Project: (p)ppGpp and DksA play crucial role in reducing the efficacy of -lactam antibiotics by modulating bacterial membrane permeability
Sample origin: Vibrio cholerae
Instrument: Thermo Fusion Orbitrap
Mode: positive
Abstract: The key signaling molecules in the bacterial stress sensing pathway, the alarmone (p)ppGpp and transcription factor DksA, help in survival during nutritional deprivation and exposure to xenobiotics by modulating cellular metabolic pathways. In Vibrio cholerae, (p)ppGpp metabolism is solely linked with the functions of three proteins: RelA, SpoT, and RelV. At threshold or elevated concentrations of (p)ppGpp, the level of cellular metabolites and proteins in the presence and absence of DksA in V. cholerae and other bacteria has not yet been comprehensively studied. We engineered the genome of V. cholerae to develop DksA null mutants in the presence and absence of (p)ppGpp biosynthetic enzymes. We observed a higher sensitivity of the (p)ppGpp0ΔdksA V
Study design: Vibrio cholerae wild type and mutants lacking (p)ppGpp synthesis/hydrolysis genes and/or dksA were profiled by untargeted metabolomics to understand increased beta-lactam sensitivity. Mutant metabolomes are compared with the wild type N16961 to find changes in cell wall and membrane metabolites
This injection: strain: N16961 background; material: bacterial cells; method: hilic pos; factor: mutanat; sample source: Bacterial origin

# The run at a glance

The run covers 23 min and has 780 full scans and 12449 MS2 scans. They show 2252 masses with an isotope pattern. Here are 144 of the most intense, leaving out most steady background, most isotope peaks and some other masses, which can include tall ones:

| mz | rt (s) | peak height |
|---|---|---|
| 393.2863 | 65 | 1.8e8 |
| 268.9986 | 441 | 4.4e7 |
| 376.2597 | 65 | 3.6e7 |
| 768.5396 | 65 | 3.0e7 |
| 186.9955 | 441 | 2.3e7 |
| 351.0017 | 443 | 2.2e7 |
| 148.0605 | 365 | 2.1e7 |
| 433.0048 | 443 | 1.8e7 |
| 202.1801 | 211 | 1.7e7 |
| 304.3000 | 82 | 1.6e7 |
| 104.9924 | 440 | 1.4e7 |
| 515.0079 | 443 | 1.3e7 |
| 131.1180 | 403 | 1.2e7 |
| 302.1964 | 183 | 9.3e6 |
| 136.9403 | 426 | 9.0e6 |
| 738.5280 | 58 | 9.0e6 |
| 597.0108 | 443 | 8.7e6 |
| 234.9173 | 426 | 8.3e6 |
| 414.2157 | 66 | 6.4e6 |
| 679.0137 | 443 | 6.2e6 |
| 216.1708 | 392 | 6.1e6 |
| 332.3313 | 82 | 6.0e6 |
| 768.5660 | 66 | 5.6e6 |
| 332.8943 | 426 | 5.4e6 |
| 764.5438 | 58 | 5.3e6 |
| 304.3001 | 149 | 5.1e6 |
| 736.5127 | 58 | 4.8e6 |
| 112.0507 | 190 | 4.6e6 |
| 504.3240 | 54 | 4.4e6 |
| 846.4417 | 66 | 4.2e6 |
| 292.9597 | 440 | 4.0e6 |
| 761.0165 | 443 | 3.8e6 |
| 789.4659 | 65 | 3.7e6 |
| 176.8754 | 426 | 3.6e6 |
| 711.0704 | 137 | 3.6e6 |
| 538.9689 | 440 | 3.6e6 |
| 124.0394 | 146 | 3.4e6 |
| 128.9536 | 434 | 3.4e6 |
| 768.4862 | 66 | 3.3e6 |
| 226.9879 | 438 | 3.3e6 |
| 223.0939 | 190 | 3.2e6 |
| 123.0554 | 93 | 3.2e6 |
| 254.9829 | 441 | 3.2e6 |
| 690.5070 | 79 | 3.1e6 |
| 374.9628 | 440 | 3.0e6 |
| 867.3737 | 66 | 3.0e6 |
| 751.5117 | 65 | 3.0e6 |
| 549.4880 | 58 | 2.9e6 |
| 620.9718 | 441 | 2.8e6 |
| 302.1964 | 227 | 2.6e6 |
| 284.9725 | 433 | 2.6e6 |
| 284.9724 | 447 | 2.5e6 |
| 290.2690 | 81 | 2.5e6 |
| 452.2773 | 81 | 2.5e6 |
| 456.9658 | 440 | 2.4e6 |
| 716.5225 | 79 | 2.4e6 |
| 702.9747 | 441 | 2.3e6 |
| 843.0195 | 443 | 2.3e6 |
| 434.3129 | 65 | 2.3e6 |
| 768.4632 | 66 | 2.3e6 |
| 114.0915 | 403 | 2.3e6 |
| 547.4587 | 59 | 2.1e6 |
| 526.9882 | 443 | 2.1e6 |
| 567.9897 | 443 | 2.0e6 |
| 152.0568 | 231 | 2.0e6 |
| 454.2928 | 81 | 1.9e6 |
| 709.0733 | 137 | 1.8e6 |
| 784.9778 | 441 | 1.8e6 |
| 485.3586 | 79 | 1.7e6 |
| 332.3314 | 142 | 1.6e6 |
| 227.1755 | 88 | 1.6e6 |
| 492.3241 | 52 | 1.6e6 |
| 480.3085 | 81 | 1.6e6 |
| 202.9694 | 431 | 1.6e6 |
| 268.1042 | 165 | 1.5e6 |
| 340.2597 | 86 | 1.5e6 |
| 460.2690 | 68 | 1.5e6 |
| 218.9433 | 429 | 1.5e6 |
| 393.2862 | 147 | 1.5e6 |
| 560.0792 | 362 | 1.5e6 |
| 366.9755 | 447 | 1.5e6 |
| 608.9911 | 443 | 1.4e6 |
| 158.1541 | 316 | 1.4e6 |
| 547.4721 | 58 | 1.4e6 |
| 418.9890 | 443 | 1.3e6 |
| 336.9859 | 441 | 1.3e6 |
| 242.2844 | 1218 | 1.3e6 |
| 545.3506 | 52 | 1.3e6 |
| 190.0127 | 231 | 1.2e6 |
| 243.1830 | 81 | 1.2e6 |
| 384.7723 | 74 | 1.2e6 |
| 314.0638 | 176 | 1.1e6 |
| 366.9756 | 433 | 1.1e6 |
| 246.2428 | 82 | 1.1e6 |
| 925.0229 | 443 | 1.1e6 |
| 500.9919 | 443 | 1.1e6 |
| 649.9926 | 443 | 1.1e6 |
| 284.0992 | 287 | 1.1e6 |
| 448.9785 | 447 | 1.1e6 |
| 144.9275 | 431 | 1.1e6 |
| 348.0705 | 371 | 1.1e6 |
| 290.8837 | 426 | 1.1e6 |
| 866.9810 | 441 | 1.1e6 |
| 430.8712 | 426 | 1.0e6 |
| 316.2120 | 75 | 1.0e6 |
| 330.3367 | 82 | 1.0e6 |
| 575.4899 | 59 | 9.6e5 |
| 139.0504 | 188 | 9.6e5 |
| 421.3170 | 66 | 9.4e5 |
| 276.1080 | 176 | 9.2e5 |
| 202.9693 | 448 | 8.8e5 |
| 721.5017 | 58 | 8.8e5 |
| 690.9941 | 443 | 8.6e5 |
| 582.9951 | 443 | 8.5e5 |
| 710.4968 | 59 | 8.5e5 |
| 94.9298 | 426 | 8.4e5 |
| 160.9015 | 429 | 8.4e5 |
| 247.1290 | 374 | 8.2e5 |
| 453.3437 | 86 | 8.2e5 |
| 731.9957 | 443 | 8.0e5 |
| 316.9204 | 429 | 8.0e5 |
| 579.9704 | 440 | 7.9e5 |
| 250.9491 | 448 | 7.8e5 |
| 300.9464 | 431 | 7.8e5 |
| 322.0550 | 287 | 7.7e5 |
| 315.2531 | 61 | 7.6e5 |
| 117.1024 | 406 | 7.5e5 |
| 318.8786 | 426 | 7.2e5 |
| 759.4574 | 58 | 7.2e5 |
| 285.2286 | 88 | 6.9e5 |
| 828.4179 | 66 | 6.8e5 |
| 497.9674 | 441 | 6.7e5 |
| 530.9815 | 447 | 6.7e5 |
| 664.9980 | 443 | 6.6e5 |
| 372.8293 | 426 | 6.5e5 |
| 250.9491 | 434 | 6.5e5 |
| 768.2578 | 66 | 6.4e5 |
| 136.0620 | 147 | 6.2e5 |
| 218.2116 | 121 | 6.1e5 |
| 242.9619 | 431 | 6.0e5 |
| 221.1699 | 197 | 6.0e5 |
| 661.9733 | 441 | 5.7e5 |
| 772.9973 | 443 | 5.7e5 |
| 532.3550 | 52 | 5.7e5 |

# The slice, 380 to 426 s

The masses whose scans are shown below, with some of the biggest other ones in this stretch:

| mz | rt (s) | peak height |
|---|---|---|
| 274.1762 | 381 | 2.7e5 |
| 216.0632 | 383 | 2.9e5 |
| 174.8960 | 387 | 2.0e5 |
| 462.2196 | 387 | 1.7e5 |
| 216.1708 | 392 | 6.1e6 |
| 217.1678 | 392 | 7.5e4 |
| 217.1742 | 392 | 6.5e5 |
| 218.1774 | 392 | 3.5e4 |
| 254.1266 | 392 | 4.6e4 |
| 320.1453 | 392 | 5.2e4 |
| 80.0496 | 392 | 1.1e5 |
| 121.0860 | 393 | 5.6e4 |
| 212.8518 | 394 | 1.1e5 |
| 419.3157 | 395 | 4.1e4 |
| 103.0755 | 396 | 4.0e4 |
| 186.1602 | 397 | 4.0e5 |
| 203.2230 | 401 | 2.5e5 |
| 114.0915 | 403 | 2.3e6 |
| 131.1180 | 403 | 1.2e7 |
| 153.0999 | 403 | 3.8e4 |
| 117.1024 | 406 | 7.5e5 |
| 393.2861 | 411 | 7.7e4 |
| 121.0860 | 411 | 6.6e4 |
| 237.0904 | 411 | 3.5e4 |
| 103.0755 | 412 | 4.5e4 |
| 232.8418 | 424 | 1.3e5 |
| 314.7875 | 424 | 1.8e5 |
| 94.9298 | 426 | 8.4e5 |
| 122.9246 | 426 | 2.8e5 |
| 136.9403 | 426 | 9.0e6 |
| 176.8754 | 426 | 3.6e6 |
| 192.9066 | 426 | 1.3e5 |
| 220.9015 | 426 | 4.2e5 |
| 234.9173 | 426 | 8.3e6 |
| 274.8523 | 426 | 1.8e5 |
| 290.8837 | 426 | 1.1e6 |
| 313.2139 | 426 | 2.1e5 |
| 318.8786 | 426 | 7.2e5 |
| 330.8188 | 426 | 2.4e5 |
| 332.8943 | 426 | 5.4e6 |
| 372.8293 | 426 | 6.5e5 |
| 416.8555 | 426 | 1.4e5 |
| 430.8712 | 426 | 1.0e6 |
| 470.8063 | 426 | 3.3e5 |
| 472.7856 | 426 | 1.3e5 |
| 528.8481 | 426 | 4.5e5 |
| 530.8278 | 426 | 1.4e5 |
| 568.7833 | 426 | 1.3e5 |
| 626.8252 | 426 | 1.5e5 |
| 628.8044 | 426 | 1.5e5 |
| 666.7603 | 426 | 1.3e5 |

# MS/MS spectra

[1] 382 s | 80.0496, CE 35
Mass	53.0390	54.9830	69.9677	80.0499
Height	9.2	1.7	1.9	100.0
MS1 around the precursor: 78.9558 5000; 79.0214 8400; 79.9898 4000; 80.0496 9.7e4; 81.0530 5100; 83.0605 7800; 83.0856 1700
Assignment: The ion is C5H6N+.
Assigned peaks: 80.0499 C5H6N+ (precursor) | 53.0390 C4H5+ loss of HCN

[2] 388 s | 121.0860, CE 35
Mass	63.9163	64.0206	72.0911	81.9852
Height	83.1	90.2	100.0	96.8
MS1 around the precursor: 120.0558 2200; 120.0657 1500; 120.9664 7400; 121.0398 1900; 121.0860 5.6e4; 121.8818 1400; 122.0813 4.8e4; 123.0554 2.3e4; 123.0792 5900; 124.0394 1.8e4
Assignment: Tentative composition C5H13O3+. Much of the strong signal is not assigned to this ion.

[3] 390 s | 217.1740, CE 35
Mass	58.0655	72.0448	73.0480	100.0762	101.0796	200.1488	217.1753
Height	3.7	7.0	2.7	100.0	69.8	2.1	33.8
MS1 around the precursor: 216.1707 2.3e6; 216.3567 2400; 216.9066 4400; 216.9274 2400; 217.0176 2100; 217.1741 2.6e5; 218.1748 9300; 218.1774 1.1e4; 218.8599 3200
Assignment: Tentatively N-[3-(3-acetamidopropylamino)propyl]acetamide, CC(=O)NCCCNCCCNC(C)=O (C10H21N3O2, [M+H]+). The selected precursor is its M+1 isotope peak.

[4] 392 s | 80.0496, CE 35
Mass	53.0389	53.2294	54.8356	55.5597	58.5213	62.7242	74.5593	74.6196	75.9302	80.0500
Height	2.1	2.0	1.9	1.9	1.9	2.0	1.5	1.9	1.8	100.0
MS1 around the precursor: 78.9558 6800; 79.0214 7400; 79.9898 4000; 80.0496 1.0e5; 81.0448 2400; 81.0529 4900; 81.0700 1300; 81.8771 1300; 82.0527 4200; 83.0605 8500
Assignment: The ion is C5H6N+. A better scan would help confirm this.

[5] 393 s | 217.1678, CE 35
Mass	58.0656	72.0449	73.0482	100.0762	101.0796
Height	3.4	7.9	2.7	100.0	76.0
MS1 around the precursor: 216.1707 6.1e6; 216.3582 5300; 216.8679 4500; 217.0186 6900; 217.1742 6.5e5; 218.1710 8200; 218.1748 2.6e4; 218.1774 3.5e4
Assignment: Formula: undetermined. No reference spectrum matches. The spectrum may be mixed.

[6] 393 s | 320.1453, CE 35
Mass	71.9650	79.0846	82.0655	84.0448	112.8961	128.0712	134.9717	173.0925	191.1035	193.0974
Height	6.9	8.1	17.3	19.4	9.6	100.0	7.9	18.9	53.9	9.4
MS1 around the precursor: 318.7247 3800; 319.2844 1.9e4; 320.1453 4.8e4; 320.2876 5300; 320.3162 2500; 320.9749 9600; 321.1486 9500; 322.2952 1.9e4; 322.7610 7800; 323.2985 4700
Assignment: Tentatively gamma-glutamyl-meso-diaminopimelic acid, NC(CCCC(NC(=O)CCC(N)C(=O)O)C(=O)O)C(=O)O (C12H21N3O7, [M+H]+). Class: Carboxylic acids and derivatives.
Chance of each structure for C12H21N3O7 [M+H]+: gamma-glutamyl-meso-diaminopimelic acid, NC(CCCC(NC(=O)CCC(N)C(=O)O)C(=O)O)C(=O)O (0.66) | NC(CCCC(N)C(=O)OC(=O)C(N)CCC(=O)O)C(=O)O (0.04) | not listed (0.30)
Assigned peaks: 193.0974 C10H13N2O2+ | 191.1035 C7H15N2O4+ | 173.0925 C7H13N2O3+ | 128.0712 C6H10NO2+ | 84.0448 C4H6NO+ | 82.0655 C5H8N+

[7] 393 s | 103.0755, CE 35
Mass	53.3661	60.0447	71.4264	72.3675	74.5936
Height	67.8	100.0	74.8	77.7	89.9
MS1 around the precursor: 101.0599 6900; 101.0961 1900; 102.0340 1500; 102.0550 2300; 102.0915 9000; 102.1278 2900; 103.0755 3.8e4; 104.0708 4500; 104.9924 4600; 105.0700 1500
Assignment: The ion is C5H11O2+. A better scan would help confirm this. Much of the strong signal is not assigned to this ion.

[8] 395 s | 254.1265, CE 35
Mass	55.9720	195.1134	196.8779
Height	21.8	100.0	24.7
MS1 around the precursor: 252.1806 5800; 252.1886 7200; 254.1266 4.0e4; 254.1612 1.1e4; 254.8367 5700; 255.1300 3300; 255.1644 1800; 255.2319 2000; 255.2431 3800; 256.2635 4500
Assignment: Tentatively N-[3-(3-acetamidopropylamino)propyl]acetamide, CC(=O)NCCCNCCCNC(C)=O (C10H21N3O2, [M+K]+). Another ion of the same compound would help confirm this.

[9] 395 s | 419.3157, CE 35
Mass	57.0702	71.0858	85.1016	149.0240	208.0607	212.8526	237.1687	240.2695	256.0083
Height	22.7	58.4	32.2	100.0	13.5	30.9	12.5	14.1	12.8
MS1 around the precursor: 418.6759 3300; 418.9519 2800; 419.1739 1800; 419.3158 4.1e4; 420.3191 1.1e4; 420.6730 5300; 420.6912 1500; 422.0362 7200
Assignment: Formula candidates: C26H43O4+ 0.60. Assuming C26H43O4+: assigned ions: 149.0240 C8H5O3+, 85.1016 C6H13+, 71.0858 C5H11+, 57.0702 C4H9+. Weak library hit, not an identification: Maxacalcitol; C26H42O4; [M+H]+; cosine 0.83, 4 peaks.

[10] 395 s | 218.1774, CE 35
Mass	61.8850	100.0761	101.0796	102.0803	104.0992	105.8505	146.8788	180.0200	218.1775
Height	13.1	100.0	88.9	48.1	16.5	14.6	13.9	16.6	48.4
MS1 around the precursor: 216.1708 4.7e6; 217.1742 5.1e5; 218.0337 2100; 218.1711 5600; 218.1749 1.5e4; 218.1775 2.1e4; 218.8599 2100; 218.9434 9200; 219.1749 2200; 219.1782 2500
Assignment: The ion is C10H22N3O2+. The selected precursor is its M+2 isotope peak. The spectrum may be mixed.

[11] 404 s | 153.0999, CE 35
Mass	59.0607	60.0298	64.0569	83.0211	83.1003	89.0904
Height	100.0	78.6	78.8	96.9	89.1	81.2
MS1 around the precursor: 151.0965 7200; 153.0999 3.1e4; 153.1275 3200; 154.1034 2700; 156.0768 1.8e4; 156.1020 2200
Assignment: The ion is C6H14N2NaO+. Another ion of the same compound would help confirm this. Much of the strong signal is not assigned to this ion.

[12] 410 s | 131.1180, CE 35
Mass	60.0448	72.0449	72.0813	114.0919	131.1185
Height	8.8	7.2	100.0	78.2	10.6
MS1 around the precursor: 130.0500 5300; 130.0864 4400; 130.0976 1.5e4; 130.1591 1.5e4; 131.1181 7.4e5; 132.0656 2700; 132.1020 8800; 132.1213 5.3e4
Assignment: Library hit: N-acetylputrescine; C6H14N2O; [M+H]+; CC(=O)NCCCCN.
Assigned peaks: 131.1185 C6H15N2O+ (precursor) | 114.0919 C6H12NO+ loss of NH3 | 72.0813 C4H10N+ from *CCCCN | 72.0449 C3H6NO+ loss of C3H9N | 60.0448 C2H6NO+ loss of C4H9N

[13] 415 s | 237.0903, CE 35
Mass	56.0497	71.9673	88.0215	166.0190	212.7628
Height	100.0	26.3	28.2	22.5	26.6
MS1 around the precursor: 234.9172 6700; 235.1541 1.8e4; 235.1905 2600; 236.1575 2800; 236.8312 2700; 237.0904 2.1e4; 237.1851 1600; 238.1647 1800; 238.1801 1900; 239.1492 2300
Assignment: C8H17N2O4S+; most likely C8H16N2O4S as [M+H]+. No structure assigned. Class: Carboxylic acids and derivatives. A better scan would help confirm this.
Chance of each structure for C8H16N2O4S [M+H]+: homolanthionine, NC(CCSCCC(N)C(=O)O)C(=O)O (0.42) | not listed (0.58)
Assigned peaks: 88.0215 C3H6NS+ | 56.0497 C3H6N+

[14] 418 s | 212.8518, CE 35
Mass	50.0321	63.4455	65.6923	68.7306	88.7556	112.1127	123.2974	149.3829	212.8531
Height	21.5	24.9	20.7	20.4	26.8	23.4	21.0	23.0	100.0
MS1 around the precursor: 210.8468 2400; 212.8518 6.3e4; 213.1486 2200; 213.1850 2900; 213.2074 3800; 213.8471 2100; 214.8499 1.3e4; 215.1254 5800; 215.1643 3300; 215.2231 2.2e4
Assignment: Reads as inorganic or metal-containing ion. A better scan would help confirm this.

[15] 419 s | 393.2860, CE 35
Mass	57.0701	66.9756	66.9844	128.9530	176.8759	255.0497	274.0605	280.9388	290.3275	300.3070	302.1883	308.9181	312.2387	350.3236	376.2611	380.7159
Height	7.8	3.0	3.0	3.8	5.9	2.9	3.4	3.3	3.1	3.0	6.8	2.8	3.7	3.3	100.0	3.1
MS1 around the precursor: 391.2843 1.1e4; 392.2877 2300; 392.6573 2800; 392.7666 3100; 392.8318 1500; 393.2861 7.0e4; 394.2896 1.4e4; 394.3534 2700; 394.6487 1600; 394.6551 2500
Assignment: Tentatively CC(C)(C)C(=O)Nc1cc(NC(=O)C(C)(C)C)cc(NC(=O)C(C)(C)C)c1 (C21H33N3O3, [M+NH4]+). Class: Benzene and substituted derivatives. A better scan would help confirm this.
Chance of each structure for C21H33N3O3 [M+NH4]+: CC(C)(C)C(=O)Nc1cc(NC(=O)C(C)(C)C)cc(NC(=O)C(C)(C)C)c1 (0.56) | not listed (0.44)
Assigned peaks: 376.2611 C21H34N3O3+ loss of NH3 | 57.0701 C4H9+

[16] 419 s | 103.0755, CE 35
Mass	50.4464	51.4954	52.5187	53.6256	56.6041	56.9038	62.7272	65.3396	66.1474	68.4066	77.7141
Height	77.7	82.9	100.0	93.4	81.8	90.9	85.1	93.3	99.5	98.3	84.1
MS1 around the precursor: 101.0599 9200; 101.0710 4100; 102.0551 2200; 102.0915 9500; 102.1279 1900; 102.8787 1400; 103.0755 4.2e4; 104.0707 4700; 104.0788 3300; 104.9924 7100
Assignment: The ion is C5H11O2+. A better scan would help confirm this. Much of the strong signal is not assigned to this ion.

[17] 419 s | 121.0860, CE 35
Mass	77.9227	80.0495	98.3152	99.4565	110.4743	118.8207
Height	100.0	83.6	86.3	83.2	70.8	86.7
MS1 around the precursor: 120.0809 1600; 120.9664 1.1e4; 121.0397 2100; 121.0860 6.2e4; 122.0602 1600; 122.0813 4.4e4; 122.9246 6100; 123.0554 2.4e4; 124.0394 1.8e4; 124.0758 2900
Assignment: Tentative composition C5H13O3+. A better scan would help confirm this. Much of the strong signal is not assigned to this ion.

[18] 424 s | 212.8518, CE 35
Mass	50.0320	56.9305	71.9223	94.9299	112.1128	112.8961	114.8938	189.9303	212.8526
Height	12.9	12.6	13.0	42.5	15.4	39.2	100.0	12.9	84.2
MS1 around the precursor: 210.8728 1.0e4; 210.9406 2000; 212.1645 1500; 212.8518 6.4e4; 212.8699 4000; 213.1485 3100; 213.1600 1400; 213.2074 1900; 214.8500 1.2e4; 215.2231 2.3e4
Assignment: Reads as inorganic or metal-containing ion.

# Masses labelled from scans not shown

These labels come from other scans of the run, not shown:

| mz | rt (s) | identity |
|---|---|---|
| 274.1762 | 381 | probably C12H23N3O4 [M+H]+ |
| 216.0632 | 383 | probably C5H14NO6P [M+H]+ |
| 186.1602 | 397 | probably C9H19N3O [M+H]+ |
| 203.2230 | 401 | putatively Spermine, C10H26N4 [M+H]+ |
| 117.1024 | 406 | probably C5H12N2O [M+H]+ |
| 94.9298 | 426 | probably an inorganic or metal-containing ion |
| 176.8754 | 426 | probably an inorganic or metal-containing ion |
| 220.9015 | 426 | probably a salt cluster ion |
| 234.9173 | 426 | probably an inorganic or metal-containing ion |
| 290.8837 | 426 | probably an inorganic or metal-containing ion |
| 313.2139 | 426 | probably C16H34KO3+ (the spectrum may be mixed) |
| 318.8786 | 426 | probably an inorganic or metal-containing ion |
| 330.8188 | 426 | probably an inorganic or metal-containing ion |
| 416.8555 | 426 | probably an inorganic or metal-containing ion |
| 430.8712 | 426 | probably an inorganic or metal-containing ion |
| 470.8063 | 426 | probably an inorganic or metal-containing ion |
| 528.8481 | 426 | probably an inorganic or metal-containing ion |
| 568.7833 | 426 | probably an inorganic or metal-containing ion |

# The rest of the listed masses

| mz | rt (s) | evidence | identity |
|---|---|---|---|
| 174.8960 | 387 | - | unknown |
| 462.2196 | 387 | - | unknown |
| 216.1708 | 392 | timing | probably [M+H]+ of the molecule that gives 254.1266 (C10H21N3O2) |
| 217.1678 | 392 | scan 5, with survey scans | probably an isotope peak of 216.1708 |
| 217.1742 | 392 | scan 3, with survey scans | probably an isotope peak of 216.1708 |
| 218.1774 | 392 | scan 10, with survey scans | probably an isotope peak of 216.1708 |
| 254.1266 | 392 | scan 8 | tentatively N-[3-(3-acetamidopropylamino)propyl]acetamide, C10H21N3O2 [M+K]+ |
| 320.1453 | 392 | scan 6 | tentatively gamma-glutamyl-meso-diaminopimelic acid, C12H21N3O7 [M+H]+ |
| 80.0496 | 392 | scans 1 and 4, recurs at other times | C5H6N+ (perhaps background, or a peak's tail) |
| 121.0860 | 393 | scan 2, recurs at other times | tentatively C5H13O3+ (the spectrum may be mixed) (perhaps background, or a peak's tail) |
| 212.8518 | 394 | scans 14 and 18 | probably an inorganic or metal-containing ion |
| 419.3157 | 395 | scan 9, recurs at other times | unknown (perhaps background, or a peak's tail) |
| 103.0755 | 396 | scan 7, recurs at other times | probably C5H11O2+ (the spectrum may be mixed) (perhaps background, or a peak's tail) |
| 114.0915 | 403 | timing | probably [M+H-NH3]+ of the molecule that gives 131.1180 (putatively N-acetylputrescine) |
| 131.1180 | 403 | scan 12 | putatively N-acetylputrescine, C6H14N2O [M+H]+ |
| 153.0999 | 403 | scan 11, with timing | probably [M+Na]+ of the molecule that gives 131.1180 (putatively N-acetylputrescine) |
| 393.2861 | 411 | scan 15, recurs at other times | tentatively CC(C)(C)C(=O)Nc1cc(NC(=O)C(C)(C)C)cc(NC(=O)C(C)(C)C)c1, C21H33N3O3 [M+NH4]+, usually a lab contaminant (perhaps background, or a peak's tail) |
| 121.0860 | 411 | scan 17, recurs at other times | tentatively C5H13O3+ (the spectrum may be mixed) (perhaps background, or a peak's tail) |
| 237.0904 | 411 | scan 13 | probably C8H16N2O4S [M+H]+ |
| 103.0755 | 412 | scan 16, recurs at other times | probably C5H11O2+ (the spectrum may be mixed) (perhaps background, or a peak's tail) |
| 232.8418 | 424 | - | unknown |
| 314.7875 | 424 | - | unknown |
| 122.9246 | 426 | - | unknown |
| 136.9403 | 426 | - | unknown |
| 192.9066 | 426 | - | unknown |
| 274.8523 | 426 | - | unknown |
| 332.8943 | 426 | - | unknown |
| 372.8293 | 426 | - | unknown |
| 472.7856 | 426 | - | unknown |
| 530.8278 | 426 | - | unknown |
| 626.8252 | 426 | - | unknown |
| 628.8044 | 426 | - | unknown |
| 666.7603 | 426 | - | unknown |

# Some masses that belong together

- At 392 s, 2 masses probably come from one molecule, tentatively N-[3-(3-acetamidopropylamino)propyl]acetamide (C10H21N3O2): 254.1266 [M+K]+ and 216.1708 [M+H]+.
- At 403 s, 3 masses probably come from one molecule, putatively N-acetylputrescine (C6H14N2O): 131.1180 [M+H]+, 153.0999 [M+Na]+ and 114.0915 [M+H-NH3]+.